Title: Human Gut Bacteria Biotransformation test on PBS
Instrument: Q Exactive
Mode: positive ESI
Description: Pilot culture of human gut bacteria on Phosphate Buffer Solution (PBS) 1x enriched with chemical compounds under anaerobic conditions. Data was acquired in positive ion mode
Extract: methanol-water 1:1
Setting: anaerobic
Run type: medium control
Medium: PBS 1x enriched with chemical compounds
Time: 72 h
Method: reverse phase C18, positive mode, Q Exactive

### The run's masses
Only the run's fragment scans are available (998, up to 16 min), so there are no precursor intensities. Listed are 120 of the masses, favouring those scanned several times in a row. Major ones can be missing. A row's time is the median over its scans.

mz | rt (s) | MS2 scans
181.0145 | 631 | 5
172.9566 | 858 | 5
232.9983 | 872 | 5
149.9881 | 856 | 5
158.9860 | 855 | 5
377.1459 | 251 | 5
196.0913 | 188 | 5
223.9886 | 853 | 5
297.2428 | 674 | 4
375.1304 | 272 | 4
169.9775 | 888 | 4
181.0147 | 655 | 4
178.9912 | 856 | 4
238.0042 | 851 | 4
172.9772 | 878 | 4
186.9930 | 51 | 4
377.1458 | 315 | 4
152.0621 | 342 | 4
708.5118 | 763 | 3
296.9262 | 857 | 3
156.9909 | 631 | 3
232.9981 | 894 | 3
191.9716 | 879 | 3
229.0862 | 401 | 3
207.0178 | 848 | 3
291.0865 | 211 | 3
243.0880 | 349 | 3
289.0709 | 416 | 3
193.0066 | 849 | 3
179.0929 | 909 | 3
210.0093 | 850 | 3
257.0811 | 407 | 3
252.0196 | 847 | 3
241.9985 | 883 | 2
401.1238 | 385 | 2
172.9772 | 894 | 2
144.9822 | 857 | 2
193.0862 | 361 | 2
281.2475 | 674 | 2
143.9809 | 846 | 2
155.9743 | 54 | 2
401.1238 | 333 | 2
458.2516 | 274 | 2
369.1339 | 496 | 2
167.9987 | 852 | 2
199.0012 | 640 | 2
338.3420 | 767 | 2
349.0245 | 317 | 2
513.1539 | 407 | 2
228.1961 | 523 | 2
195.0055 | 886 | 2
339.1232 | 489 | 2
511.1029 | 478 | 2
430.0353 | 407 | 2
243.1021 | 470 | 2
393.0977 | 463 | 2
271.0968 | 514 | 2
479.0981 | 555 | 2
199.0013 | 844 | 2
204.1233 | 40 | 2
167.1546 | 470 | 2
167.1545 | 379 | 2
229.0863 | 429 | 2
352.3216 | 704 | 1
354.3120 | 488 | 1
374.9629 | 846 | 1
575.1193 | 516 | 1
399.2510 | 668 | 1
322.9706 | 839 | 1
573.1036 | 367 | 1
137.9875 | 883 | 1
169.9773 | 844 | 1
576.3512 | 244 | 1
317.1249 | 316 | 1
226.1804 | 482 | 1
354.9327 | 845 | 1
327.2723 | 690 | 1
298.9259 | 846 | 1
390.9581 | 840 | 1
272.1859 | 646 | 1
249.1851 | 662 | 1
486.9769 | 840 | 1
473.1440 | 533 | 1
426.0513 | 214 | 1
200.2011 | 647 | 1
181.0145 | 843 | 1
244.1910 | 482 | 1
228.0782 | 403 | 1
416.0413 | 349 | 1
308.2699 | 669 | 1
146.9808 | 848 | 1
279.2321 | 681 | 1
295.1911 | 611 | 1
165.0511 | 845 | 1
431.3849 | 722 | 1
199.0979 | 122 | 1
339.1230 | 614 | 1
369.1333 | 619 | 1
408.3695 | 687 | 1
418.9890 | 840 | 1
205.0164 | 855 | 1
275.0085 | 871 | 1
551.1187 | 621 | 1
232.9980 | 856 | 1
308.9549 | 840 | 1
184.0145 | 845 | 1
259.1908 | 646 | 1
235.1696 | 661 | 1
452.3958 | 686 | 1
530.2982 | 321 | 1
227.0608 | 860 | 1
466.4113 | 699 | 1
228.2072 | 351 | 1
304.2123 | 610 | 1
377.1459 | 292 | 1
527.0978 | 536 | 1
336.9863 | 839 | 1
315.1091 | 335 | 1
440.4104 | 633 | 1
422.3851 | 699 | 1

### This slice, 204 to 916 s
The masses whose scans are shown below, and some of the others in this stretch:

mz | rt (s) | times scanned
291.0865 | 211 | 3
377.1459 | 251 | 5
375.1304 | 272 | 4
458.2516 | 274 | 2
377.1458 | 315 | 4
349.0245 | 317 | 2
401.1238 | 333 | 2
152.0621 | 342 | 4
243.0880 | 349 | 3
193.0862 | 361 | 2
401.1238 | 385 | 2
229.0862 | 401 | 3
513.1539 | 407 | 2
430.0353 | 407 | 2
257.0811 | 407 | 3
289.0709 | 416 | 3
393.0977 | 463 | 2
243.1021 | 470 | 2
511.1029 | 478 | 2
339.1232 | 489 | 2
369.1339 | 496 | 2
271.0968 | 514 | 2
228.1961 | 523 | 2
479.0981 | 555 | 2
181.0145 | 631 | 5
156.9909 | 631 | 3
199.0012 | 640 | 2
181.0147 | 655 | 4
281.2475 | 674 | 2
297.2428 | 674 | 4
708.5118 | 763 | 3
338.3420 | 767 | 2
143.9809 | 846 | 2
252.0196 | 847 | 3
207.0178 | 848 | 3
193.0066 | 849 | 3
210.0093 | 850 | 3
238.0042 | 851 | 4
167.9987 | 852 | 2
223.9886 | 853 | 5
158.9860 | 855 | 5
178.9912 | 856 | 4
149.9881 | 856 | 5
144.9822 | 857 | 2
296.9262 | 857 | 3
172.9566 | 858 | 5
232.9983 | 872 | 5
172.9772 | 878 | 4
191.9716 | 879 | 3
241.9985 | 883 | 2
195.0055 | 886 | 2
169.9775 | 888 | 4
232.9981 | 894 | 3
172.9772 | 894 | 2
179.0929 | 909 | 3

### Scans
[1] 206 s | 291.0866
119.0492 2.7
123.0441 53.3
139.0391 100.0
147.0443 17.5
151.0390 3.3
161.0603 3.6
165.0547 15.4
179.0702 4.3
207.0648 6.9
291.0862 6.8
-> [M+H]+ of epicatechin (C15H14O6); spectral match. Oc1cc(O)c2c(c1)OC(c1ccc(O)c(O)c1)C(O)C2 Ambiguous: 3`,4,4`,5,7-Pentahydroxyflavan (Oc1cc(O)c2c(c1)OC(c1ccc(O)c(O)c1)CC2O) fits too.
Peak formulas, by exact mass: 291.0862: C15H15O6+ (precursor); 207.0648: C11H11O4+ loss of C4H4O2; 179.0702: C10H11O3+; 165.0547: C9H9O3+; 161.0603: C10H9O2+; 151.0390: C8H7O3+; 147.0443: C9H7O2+; 139.0391: C7H7O3+; 123.0441: C7H7O2+; 119.0492: C8H7O+

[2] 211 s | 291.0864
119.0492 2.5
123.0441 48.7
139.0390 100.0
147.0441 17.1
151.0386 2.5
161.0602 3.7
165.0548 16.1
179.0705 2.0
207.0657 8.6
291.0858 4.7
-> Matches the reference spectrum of epicatechin. Formula C15H14O6, ion [M+H]+, structure Oc1cc(O)c2c(c1)OC(c1ccc(O)c(O)c1)C(O)C2. Ambiguous: 3`,4,4`,5,7-Pentahydroxyflavan (Oc1cc(O)c2c(c1)OC(c1ccc(O)c(O)c1)CC2O) fits too.
Peak formulas, by exact mass: 291.0858: C15H15O6+ (precursor); 207.0657: C11H11O4+ loss of C4H4O2; 179.0705: C10H11O3+; 165.0548: C9H9O3+; 161.0602: C10H9O2+; 151.0386: C8H7O3+; 147.0441: C9H7O2+; 139.0390: C7H7O3+; 123.0441: C7H7O2+; 119.0492: C8H7O+

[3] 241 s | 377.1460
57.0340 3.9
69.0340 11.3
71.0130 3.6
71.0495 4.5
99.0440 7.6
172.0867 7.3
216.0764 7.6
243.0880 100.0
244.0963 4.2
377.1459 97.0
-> [M+H]+, C17H20N4O6, Cc1cc2nc3c(=O)[nH]c(=O)nc-3n(CC(O)C(O)C(O)CO)c2cc1C, Riboflavin [level 2].
Peak formulas, by exact mass: 377.1459: C17H21N4O6+ (precursor); 243.0880: C12H11N4O2+ (*n1c2nc(=O)[nH]c(=O)c-2nc2cc(C)c(C)cc21); 216.0764: C11H10N3O2+; 172.0867: C10H10N3+; 99.0440: C5H7O2+; 71.0495: C4H7O+; 71.0130: C3H3O2+; 69.0340: C4H5O+; 57.0340: C3H5O+

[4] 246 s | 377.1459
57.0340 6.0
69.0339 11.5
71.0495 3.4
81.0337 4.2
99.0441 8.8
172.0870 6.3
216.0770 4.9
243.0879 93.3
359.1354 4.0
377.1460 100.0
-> Riboflavin, C17H20N4O6, [M+H]+, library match (level 2). SMILES Cc1cc2nc3c(=O)[nH]c(=O)nc-3n(CC(O)C(O)C(O)CO)c2cc1C.
Peak formulas, by exact mass: 377.1460: C17H21N4O6+ (precursor); 359.1354: C17H19N4O5+ loss of H2O; 243.0879: C12H11N4O2+ (*n1c2nc(=O)[nH]c(=O)c-2nc2cc(C)c(C)cc21); 216.0770: C11H10N3O2+; 172.0870: C10H10N3+; 99.0441: C5H7O2+; 81.0337: C5H5O+; 71.0495: C4H7O+; 69.0339: C4H5O+; 57.0340: C3H5O+

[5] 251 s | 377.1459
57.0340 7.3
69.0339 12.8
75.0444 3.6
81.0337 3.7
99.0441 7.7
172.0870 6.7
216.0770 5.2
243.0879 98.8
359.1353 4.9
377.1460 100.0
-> Riboflavin, C17H20N4O6, [M+H]+, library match (level 2). SMILES Cc1cc2nc3c(=O)[nH]c(=O)nc-3n(CC(O)C(O)C(O)CO)c2cc1C Isomers are not excluded.
Peak formulas, by exact mass: 377.1460: C17H21N4O6+ (precursor); 359.1353: C17H19N4O5+ loss of H2O; 243.0879: C12H11N4O2+ (*n1c2nc(=O)[nH]c(=O)c-2nc2cc(C)c(C)cc21); 216.0770: C11H10N3O2+; 172.0870: C10H10N3+; 99.0441: C5H7O2+; 81.0337: C5H5O+; 75.0444: C3H7O2+; 69.0339: C4H5O+; 57.0340: C3H5O+

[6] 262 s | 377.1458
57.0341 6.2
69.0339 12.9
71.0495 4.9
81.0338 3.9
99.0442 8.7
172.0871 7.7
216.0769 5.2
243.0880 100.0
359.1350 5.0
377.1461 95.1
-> Neutral formula C17H20N4O6 ([M+H]+); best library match Riboflavin, SMILES n1(CC(O)C(O)C(O)CO)c2nc(=O)[nH]c(=O)c-2nc2cc(C)c(C)cc21.
Peak formulas, by exact mass: 377.1461: C17H21N4O6+ (precursor); 359.1350: C17H19N4O5+ loss of H2O; 243.0880: C12H11N4O2+ (*n1c2nc(=O)[nH]c(=O)c-2nc2cc(C)c(C)cc21); 216.0769: C11H10N3O2+; 172.0871: C10H10N3+; 99.0442: C5H7O2+; 81.0338: C5H5O+; 71.0495: C4H7O+; 69.0339: C4H5O+; 57.0341: C3H5O+

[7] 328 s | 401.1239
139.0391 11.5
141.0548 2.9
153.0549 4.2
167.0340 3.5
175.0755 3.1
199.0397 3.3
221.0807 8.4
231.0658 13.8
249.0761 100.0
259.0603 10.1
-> C21H21O8+; most likely C21H20O8 as [M+H]+. No structure assigned.
Peak formulas, by exact mass: 259.0603: C14H11O5+; 249.0761: C13H13O5+; 231.0658: C13H11O4+; 221.0807: C12H13O4+; 153.0549: C8H9O3+; 139.0391: C7H7O3+

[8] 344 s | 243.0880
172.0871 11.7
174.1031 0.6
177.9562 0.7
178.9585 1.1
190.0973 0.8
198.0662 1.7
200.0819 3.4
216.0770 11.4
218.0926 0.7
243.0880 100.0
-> Neutral formula C12H10N4O2 ([M+H]+); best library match lumichrome, SMILES Cc1cc2nc3nc(O)nc(O)c3nc2cc1C.
Peak formulas, by exact mass: 243.0880: C12H11N4O2+ (precursor); 216.0770: C11H10N3O2+ loss of HCN; 200.0819: C11H10N3O+ loss of HNCO; 198.0662: C11H8N3O+ loss of CH3NO; 172.0871: C10H10N3+ loss of C2HNO2

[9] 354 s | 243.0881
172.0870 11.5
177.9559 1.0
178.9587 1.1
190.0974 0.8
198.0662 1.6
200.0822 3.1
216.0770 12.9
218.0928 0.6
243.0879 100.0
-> [M+H]+ of lumichrome (C12H10N4O2); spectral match. Cc1cc2nc3nc(O)nc(O)c3nc2cc1C.
Peak formulas, by exact mass: 243.0879: C12H11N4O2+ (precursor); 216.0770: C11H10N3O2+ loss of HCN; 200.0822: C11H10N3O+ loss of HNCO; 198.0662: C11H8N3O+ loss of CH3NO; 172.0870: C10H10N3+ loss of C2HNO2

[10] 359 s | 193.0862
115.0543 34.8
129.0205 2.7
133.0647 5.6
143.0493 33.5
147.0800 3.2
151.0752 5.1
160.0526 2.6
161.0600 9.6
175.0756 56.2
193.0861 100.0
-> The ion is C11H13O3+.
Peak formulas, by exact mass: 193.0861: C11H13O3+ (precursor); 175.0756: C11H11O2+ loss of H2O; 161.0600: C10H9O2+ loss of CH4O; 151.0752: C9H11O2+ loss of C2H2O; 147.0800: C10H11O+ loss of CH2O2; 143.0493: C10H7O+; 133.0647: C9H9O+ loss of C2H4O2; 115.0543: C9H7+ loss of C2H6O3

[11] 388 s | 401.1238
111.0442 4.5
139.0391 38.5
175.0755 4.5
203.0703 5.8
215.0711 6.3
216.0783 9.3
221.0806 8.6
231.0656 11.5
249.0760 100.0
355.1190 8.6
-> The ion is C21H21O8+.
Peak formulas, by exact mass: 355.1190: C20H19O6+ loss of CH2O2; 249.0760: C13H13O5+; 231.0656: C13H11O4+; 221.0806: C12H13O4+; 215.0711: C13H11O3+; 203.0703: C12H11O3+; 175.0755: C11H11O2+; 139.0391: C7H7O3+; 111.0442: C6H7O2+

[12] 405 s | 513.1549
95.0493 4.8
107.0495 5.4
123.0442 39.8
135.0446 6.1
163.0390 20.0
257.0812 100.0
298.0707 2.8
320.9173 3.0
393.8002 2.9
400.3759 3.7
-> The ion is C30H25O8+. Likely class: Isoflavonoids.
Peak formulas, by exact mass: 257.0812: C15H13O4+; 163.0390: C9H7O3+; 135.0446: C8H7O2+; 123.0442: C7H7O2+; 107.0495: C7H7O+; 95.0493: C6H7O+

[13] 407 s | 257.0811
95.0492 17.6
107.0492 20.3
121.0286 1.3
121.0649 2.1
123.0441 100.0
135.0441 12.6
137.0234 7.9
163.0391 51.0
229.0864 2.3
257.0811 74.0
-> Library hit: Dihydrodaidzein; C15H12O4; [M+H]+; c12cc(O)ccc1C(=O)C(c1ccc(O)cc1)CO2. Isomers are not excluded.
Peak formulas, by exact mass: 257.0811: C15H13O4+ (precursor); 229.0864: C14H13O3+ loss of CO; 163.0391: C9H7O3+ (*C1COc2cc(O)ccc2C1=O); 137.0234: C7H5O3+; 135.0441: C8H7O2+; 123.0441: C7H7O2+; 121.0649: C8H9O+; 121.0286: C7H5O2+; 107.0492: C7H7O+; 95.0492: C6H7O+ (*c1ccc(O)cc1)

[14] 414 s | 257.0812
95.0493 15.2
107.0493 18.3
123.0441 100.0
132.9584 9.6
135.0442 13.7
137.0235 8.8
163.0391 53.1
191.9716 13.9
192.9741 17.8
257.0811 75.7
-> Level 3: C15H12O4 | [M+H]+ | Dihydrodaidzein or isomer | O=C1c2ccc(O)cc2OCC1c1ccc(O)cc1.
Peak formulas, by exact mass: 257.0811: C15H13O4+ (precursor); 163.0391: C9H7O3+ loss of C6H6O; 137.0235: C7H5O3+; 135.0442: C8H7O2+; 123.0441: C7H7O2+; 107.0493: C7H7O+; 95.0493: C6H7O+

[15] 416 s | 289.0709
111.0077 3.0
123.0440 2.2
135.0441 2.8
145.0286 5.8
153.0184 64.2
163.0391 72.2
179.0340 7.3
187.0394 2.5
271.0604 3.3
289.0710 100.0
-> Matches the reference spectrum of Eriodictyol. Formula C15H12O6, ion [M+H]+, structure O=C1CC(c2ccc(O)c(O)c2)Oc2cc(O)cc(O)c21. The spectrum does not separate it from O=C1c2cc(O)cc(O)c2OCC1c1ccc(O)c(O)c1.
Peak formulas, by exact mass: 289.0710: C15H13O6+ (precursor); 271.0604: C15H11O5+ loss of H2O; 187.0394: C11H7O3+; 179.0340: C9H7O4+; 163.0391: C9H7O3+; 153.0184: C7H5O4+; 145.0286: C9H5O2+; 135.0441: C8H7O2+; 123.0440: C7H7O2+; 111.0077: C5H3O3+

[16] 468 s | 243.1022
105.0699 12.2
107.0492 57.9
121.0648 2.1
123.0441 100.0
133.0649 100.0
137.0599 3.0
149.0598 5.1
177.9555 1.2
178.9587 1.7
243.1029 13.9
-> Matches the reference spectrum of Equol. Formula C15H14O3, ion [M+H]+, structure Oc1ccc(C2COc3cc(O)ccc3C2)cc1.
Peak formulas, by exact mass: 243.1029: C15H15O3+ (precursor); 149.0598: C9H9O2+ (*C1COc2cc(O)ccc2C1); 137.0599: C8H9O2+; 133.0649: C9H9O+; 123.0441: C7H7O2+; 121.0648: C8H9O+; 107.0492: C7H7O+ hydroxybenzyl; 105.0699: C8H9+

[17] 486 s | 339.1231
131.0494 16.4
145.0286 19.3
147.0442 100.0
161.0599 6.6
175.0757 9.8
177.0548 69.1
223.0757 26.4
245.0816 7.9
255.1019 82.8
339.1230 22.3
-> Putatively Demethoxycurcumin (C20H18O5, [M+H]+): COc1cc(C=CC(=O)CC(=O)C=Cc2ccc(O)cc2)ccc1O.
Peak formulas, by exact mass: 339.1230: C20H19O5+ (precursor); 255.1019: C16H15O3+ loss of C4H4O2; 223.0757: C15H11O2+; 177.0548: C10H9O3+ feruloyl acylium; 175.0757: C11H11O2+; 161.0599: C10H9O2+ (*CC(=O)C=Cc1ccc(O)cc1); 147.0442: C9H7O2+ coumaroyl acylium; 145.0286: C9H5O2+; 131.0494: C9H7O+

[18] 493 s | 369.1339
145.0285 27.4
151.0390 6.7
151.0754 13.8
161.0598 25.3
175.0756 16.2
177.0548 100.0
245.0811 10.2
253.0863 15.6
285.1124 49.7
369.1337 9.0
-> Neutral formula C21H20O6 ([M+H]+); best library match curcumin, SMILES COc1cc(C=CC(=O)CC(=O)C=Cc2ccc(O)c(OC)c2)ccc1O. Ambiguous: COc1ccc(C=CC(=O)CC(=O)C=Cc2cccc(O)c2OC)cc1O fits too.
Peak formulas, by exact mass: 369.1337: C21H21O6+ (precursor); 285.1124: C17H17O4+ loss of C4H4O2; 253.0863: C16H13O3+; 245.0811: C14H13O4+; 177.0548: C10H9O3+; 175.0756: C11H11O2+; 161.0598: C10H9O2+; 151.0754: C9H11O2+; 151.0390: C8H7O3+; 145.0285: C9H5O2+

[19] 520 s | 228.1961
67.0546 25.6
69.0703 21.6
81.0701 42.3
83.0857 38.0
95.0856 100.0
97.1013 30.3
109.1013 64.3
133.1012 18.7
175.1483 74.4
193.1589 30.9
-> The ion is C13H26NO2+.
Peak formulas, by exact mass: 193.1589: C13H21O+ loss of H2O + NH3; 175.1483: C13H19+ loss of 2 H2O + NH3; 133.1012: C10H13+; 109.1013: C8H13+; 97.1013: C7H13+; 95.0856: C7H11+; 83.0857: C6H11+; 81.0701: C6H9+; 69.0703: C5H9+; 67.0546: C5H7+

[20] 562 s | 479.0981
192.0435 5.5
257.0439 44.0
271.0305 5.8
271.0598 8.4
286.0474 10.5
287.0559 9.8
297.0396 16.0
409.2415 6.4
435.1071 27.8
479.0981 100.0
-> C25H19O10+; most likely C25H18O10 as [M+H]+. No structure assigned.
Peak formulas, by exact mass: 479.0981: C25H19O10+ (precursor); 435.1071: C24H19O8+ loss of CO2; 297.0396: C16H9O6+; 287.0559: C15H11O6+; 286.0474: C15H10O6+•; 271.0598: C15H11O5+; 257.0439: C14H9O5+
Possible structures for C25H18O10 [M+H]+ (probability): 0.12 COc1cc(C2Oc3cc(O)c4c(=O)cc(-c5ccc(O)cc5)oc4c3OC2C(=O)O)ccc1O (in silico); 0.09 COc1cc(C2Oc3cc4oc(-c5ccc(O)cc5)cc(=O)c4c(O)c3OC2C(=O)O)ccc1O (in silico); 0.79 none of these

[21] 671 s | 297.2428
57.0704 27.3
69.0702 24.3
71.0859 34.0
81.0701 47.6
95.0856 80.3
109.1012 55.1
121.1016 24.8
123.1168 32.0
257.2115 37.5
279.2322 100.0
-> The ion is C18H33O3+.
Peak formulas, by exact mass: 279.2322: C18H31O2+ loss of H2O; 257.2115: C15H29O3+ loss of C3H4; 123.1168: C9H15+; 121.1016: C9H13+; 109.1012: C8H13+; 95.0856: C7H11+; 81.0701: C6H9+; 71.0859: C5H11+; 69.0702: C5H9+; 57.0704: C4H9+

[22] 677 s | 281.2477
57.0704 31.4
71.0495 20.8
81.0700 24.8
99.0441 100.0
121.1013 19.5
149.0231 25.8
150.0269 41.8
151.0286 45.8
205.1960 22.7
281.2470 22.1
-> The ion is C18H33O2+.
Peak formulas, by exact mass: 281.2470: C18H33O2+ (precursor); 205.1960: C15H25+ loss of C3H8O2; 121.1013: C9H13+; 99.0441: C5H7O2+; 81.0700: C6H9+; 71.0495: C4H7O+; 57.0704: C4H9+

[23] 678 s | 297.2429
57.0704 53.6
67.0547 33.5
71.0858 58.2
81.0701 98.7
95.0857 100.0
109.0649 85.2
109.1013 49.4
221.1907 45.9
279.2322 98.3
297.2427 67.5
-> The ion is C18H33O3+.
Peak formulas, by exact mass: 297.2427: C18H33O3+ (precursor); 279.2322: C18H31O2+ loss of H2O; 221.1907: C15H25O+ loss of C3H8O2; 109.1013: C8H13+; 109.0649: C7H9O+; 95.0857: C7H11+; 81.0701: C6H9+; 71.0858: C5H11+; 67.0547: C5H7+; 57.0704: C4H9+

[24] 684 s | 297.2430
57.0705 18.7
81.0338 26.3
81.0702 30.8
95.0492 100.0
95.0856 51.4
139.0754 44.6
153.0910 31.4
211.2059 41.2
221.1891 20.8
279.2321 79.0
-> The ion is C18H33O3+.
Peak formulas, by exact mass: 279.2321: C18H31O2+ loss of H2O; 211.2059: C14H27O+ loss of C4H6O2; 153.0910: C9H13O2+; 139.0754: C8H11O2+; 95.0856: C7H11+; 95.0492: C6H7O+; 81.0702: C6H9+; 81.0338: C5H5O+; 57.0705: C4H9+

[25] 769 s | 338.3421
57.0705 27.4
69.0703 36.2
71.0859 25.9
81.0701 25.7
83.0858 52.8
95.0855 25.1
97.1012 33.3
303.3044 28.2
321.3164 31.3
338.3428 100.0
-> [M+H]+ of FA 22:1 amide, C22H43NO; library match, given at the level the spectrum supports.
Peak formulas, by exact mass: 338.3428: C22H44NO+ (precursor); 321.3164: C22H41O+ loss of NH3; 303.3044: C22H39+ loss of H2O + NH3; 97.1012: C7H13+; 95.0855: C7H11+; 83.0858: C6H11+; 81.0701: C6H9+; 71.0859: C5H11+; 69.0703: C5H9+; 57.0705: C4H9+

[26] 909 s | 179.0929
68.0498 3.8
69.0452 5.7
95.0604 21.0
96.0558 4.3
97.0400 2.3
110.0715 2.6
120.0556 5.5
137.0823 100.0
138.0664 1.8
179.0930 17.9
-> The ion is C8H11N4O+.
Peak formulas, by exact mass: 179.0930: C8H11N4O+ (precursor); 137.0823: C6H9N4+ loss of C2H2O; 120.0556: C6H6N3+ loss of C2H5NO; 96.0558: C4H6N3+ loss of C4H5NO; 95.0604: C5H7N2+ loss of C3H4N2O; 69.0452: C3H5N2+

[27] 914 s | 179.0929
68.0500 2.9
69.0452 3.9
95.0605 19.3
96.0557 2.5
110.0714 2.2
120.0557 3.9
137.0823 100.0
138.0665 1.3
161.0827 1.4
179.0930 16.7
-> The ion is C8H11N4O+.
Peak formulas, by exact mass: 179.0930: C8H11N4O+ (precursor); 137.0823: C6H9N4+ loss of C2H2O; 95.0605: C5H7N2+ loss of C3H4N2O

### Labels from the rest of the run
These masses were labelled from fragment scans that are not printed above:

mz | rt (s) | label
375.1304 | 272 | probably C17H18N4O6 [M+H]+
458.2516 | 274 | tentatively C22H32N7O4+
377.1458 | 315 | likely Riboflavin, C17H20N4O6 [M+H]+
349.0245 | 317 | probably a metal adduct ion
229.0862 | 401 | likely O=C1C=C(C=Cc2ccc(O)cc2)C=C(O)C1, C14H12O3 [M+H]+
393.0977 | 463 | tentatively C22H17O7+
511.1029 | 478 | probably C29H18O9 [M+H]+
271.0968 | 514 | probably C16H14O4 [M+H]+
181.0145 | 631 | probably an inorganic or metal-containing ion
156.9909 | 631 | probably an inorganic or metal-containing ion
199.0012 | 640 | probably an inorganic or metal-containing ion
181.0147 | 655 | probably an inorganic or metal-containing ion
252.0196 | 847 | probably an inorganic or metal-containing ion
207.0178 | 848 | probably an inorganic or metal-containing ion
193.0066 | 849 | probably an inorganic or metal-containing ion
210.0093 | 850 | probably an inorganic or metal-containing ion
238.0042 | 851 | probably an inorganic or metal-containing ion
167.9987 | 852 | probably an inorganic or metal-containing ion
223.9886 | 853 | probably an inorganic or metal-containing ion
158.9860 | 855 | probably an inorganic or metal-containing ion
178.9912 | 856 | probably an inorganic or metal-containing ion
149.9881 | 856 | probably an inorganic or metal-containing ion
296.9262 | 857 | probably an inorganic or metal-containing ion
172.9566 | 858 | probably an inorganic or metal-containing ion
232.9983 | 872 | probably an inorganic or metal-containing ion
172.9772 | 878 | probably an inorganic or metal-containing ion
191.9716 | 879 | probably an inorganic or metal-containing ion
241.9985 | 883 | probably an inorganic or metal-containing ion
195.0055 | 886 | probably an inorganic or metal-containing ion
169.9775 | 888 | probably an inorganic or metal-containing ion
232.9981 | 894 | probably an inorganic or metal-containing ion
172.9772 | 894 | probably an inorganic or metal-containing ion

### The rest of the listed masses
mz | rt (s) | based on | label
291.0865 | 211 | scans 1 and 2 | putatively epicatechin or an isomer, C15H14O6 [M+H]+
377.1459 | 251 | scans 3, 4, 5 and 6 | putatively Riboflavin, C17H20N4O6 [M+H]+
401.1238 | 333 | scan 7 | probably C21H20O8 [M+H]+
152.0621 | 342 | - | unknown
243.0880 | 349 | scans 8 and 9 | putatively lumichrome, C12H10N4O2 [M+H]+
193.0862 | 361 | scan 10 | C11H13O3+
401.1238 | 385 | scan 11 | C21H21O8+
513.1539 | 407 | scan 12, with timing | probably [2M+H]+ of the molecule that gives 257.0811 (putatively Dihydrodaidzein)
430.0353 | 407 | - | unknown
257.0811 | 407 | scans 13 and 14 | putatively Dihydrodaidzein, C15H12O4 [M+H]+
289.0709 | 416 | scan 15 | putatively Eriodictyol or an isomer, C15H12O6 [M+H]+
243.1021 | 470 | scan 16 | putatively Equol, C15H14O3 [M+H]+
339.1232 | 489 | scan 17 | putatively Demethoxycurcumin, C20H18O5 [M+H]+
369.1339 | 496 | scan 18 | putatively curcumin or an isomer, C21H20O6 [M+H]+
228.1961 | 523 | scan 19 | C13H26NO2+
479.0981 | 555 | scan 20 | probably C25H18O10 [M+H]+
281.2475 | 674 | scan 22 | C18H33O2+
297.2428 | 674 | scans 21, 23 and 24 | C18H33O3+
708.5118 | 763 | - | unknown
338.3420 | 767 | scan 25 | putatively FA 22:1 amide, C22H43NO [M+H]+, usually a lab contaminant
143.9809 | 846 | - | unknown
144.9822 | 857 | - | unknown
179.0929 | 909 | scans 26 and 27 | C8H11N4O+

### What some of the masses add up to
- At 407 s, 2 masses probably come from one molecule, putatively Dihydrodaidzein (C15H12O4): 257.0811 [M+H]+ and 513.1539 [2M+H]+.